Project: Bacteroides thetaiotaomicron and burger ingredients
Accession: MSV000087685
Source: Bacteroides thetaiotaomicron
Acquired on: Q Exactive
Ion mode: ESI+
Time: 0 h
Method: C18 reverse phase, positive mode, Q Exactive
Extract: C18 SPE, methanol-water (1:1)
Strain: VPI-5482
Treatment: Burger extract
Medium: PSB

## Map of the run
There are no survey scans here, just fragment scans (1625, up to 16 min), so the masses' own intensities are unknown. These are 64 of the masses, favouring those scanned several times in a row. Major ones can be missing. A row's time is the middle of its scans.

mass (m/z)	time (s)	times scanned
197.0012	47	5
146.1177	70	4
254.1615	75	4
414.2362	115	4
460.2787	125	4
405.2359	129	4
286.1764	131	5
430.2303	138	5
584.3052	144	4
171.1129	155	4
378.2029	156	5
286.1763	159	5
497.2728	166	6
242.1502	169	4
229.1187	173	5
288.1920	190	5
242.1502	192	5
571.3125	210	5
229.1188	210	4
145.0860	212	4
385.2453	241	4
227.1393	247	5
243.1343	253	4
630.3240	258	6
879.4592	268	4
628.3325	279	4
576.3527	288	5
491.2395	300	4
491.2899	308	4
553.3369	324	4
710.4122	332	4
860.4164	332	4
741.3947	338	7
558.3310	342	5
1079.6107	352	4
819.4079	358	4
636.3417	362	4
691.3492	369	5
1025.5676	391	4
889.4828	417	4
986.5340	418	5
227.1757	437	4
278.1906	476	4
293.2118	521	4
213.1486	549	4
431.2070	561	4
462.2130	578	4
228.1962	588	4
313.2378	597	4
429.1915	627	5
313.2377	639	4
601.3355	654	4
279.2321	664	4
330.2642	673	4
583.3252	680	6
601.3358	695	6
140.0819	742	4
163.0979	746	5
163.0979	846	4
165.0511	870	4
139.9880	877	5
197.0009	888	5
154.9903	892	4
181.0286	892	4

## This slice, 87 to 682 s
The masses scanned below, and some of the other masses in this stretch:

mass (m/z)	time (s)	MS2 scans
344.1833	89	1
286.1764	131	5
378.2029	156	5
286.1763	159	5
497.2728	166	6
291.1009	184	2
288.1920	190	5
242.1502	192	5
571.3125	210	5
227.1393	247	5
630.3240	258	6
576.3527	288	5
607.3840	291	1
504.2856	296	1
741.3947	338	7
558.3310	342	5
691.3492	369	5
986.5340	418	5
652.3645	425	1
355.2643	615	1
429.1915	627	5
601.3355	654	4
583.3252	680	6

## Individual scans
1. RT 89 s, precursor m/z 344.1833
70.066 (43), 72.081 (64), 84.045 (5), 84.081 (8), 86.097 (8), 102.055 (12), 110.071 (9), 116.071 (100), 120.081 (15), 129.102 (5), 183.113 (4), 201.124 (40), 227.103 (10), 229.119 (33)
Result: Ion C15H26N3O6+, likely [M+H]+ of C15H25N3O6; structure open. Confidence 0.88.
Peaks: 70.066: C4H8N+; 72.081: C4H10N+; 84.045: C4H6NO+; 84.081: C5H10N+; 86.097: C5H12N+; 102.055: C4H8NO2+; 110.071: C5H8N3+; 116.071: C5H10NO2+; 120.081: C8H10N+; 129.102: C6H13N2O+; 183.113: C9H15N2O2+; 201.124: C9H17N2O3+; 227.103: C10H15N2O4+; 229.119: C10H17N2O4+

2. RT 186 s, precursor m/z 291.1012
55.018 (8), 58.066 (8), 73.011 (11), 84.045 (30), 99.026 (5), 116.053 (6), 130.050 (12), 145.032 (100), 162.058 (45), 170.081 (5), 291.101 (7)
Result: [M+H]+ of C11H18N2O5S; best candidate, uncertain: CC=CSCC(NC(=O)CCC(N)C(=O)O)C(=O)O. Confidence 0.54. Class: Carboxylic acids and derivatives.
Peaks: 55.018: C3H3O+; 58.066: C3H8N+; 73.011: C3H5S+; 84.045: C4H6NO+; 99.026: C5H7S+; 116.053: C5H10NS+; 130.050: C5H8NO3+; 145.032: C6H9O2S+; 162.058: C6H12NO2S+; 170.081: C8H12NO3+; 291.101: C11H19N2O5S+ (precursor)
Candidates for C11H18N2O5S [M+H]+, with the chance of each: 0.54 CC=CSCC(NC(=O)CCC(N)C(=O)O)C(=O)O; 0.46 other

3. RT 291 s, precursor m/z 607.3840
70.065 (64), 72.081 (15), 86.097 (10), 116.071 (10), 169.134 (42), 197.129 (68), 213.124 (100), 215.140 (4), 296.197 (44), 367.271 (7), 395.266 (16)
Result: Tentatively CC(C)C(NC(=O)C1CCCN1)C(=O)NC(C(=O)NC(C(=O)N1CCCC1C(=O)N1CCCC1C(=O)O)C(C)C)C(C)C or a related isomer (C30H50N6O7, [M+H]+). Confidence 0.61.
Peaks: 70.065: C4H8N+; 72.081: C4H10N+; 86.097: C5H12N+; 116.071: C5H10NO2+; 169.134: C9H17N2O+; 197.129: C10H17N2O2+; 213.124: C10H17N2O3+; 215.140: C10H19N2O3+; 296.197: C15H26N3O3+; 367.271: C19H35N4O3+; 395.266: C20H35N4O4+

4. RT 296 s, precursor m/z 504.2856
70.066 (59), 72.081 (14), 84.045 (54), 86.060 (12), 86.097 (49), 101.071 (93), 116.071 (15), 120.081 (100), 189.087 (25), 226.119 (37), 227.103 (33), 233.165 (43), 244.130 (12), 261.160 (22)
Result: Candidate ion formulas, none certain: C22H42N5O6S+, score 0.32. Low-mass fragments fit 120.081 C8H10N+, 116.071 C5H10NO2+, 101.071 C4H9N2O+, 86.097 C5H12N+, 86.060 C4H8NO+, 84.045 C4H6NO+, 72.081 C4H10N+, 70.066 C4H8N+.

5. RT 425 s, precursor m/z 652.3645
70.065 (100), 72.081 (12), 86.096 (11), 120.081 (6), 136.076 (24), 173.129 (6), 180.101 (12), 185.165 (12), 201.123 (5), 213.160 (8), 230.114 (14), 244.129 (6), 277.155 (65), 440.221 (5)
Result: Low-mass fragments fit 173.129 C8H17N2O2+, 136.076 C8H10NO+, 120.081 C8H10N+, 86.096 C5H12N+, 72.081 C4H10N+, 70.065 C4H8N+.

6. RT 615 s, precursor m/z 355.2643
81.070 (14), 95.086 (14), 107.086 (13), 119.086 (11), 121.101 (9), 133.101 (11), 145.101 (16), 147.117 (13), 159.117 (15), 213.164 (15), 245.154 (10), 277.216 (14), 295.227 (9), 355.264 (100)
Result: Ion C24H35O2+, likely [M+H-2H2O]+ of C24H38O4; structure open. Confidence 0.84. Class: Steroids and steroid derivatives.
Peaks: 81.070: C6H9+; 95.086: C7H11+; 107.086: C8H11+; 119.086: C9H11+; 121.101: C9H13+; 133.101: C10H13+; 145.101: C11H13+; 147.117: C11H15+; 159.117: C12H15+; 213.164: C16H21+; 245.154: C16H21O2+; 277.216: C18H29O2+ loss of C6H6; 355.264: C24H35O2+ (precursor)

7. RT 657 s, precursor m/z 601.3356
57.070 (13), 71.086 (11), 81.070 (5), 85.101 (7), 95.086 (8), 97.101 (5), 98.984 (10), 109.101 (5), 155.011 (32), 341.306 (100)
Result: Likely the lipid LPI 18:0 (C27H53O12P, [M+H]+). Confidence 0.73.
Peaks: 57.070: C4H9+; 71.086: C5H11+; 81.070: C6H9+; 85.101: C6H13+; 95.086: C7H11+; 97.101: C7H13+; 98.984: H4O4P+; 109.101: C8H13+; 155.011: C3H8O5P+; 341.306: C21H41O3+

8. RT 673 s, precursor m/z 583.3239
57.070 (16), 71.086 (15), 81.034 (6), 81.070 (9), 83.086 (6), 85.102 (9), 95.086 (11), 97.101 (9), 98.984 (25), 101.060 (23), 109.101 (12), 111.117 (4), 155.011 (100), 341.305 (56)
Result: Likely the lipid LPI 18:0 (C27H53O12P, [M+H-H2O]+). Confidence 0.72.
Peaks: 57.070: C4H9+; 71.086: C5H11+; 81.034: C5H5O+; 81.070: C6H9+; 83.086: C6H11+; 85.102: C6H13+; 95.086: C7H11+; 97.101: C7H13+; 98.984: H4O4P+; 101.060: C5H9O2+; 109.101: C8H13+; 111.117: C8H15+; 155.011: C3H8O5P+; 341.305: C21H41O3+

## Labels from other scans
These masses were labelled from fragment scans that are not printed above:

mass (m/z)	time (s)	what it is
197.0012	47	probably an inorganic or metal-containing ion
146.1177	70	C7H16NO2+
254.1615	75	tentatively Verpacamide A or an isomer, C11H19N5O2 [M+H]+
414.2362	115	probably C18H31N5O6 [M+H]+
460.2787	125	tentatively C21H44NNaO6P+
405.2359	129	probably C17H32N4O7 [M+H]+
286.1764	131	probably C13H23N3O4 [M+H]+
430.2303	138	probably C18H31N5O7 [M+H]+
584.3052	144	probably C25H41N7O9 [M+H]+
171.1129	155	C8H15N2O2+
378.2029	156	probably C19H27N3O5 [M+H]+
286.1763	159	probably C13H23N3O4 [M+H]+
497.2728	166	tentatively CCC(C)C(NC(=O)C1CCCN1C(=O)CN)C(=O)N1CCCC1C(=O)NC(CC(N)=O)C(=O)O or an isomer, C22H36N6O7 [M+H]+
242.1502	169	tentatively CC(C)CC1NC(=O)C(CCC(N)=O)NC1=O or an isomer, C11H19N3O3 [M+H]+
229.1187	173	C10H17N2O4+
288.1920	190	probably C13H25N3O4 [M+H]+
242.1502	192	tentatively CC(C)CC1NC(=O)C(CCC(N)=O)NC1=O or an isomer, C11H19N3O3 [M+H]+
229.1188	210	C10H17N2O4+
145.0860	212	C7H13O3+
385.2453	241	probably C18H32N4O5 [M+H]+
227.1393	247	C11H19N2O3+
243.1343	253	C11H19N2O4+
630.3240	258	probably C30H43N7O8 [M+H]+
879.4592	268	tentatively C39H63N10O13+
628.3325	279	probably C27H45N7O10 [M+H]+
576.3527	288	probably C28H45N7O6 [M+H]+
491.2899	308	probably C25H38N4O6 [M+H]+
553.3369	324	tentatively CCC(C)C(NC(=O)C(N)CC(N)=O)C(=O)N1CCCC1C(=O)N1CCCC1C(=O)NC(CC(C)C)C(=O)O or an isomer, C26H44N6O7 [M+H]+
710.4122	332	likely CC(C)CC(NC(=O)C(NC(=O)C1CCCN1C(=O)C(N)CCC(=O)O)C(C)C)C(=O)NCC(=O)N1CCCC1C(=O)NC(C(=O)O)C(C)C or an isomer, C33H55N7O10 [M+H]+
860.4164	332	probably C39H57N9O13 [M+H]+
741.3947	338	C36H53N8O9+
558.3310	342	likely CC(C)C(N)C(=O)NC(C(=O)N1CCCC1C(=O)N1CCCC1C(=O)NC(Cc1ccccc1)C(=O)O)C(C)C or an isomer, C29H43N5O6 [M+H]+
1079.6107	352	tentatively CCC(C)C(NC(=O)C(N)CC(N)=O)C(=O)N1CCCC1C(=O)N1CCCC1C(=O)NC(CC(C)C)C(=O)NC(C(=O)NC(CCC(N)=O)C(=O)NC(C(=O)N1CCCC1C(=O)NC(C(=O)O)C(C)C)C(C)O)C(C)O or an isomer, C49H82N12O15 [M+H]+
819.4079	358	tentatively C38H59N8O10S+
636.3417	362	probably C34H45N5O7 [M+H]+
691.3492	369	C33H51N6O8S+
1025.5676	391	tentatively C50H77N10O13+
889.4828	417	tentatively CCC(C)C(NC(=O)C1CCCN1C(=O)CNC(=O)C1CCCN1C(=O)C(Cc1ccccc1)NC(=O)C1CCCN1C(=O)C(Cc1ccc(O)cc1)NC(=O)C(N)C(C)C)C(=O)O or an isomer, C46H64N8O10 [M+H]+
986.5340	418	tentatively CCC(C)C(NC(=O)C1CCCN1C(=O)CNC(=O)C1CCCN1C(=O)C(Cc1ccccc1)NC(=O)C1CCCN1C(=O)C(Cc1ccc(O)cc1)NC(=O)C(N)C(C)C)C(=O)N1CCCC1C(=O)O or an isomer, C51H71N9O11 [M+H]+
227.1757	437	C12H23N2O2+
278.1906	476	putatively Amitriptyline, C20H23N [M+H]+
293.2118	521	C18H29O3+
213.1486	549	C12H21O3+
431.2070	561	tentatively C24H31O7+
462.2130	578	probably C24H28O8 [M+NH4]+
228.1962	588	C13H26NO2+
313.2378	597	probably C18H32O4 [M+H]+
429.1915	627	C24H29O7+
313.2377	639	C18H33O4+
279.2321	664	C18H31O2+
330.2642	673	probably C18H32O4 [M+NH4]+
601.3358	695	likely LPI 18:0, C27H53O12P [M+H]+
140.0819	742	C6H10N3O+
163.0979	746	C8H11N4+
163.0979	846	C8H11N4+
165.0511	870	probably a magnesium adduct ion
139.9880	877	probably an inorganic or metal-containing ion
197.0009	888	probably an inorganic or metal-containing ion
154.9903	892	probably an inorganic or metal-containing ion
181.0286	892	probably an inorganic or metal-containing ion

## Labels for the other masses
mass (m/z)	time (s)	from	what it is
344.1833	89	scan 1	probably C15H25N3O6 [M+H]+
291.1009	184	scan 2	tentatively CC=CSCC(NC(=O)CCC(N)C(=O)O)C(=O)O, C11H18N2O5S [M+H]+
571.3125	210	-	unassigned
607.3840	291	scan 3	tentatively CC(C)C(NC(=O)C1CCCN1)C(=O)NC(C(=O)NC(C(=O)N1CCCC1C(=O)N1CCCC1C(=O)O)C(C)C)C(C)C or an isomer, C30H50N6O7 [M+H]+
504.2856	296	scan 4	unassigned
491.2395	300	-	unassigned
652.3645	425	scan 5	unassigned
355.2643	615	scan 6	probably C24H38O4 [M+H-2H2O]+
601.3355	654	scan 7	likely LPI 18:0, C27H53O12P [M+H]+
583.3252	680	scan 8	likely LPI 18:0, C27H53O12P [M+H-H2O]+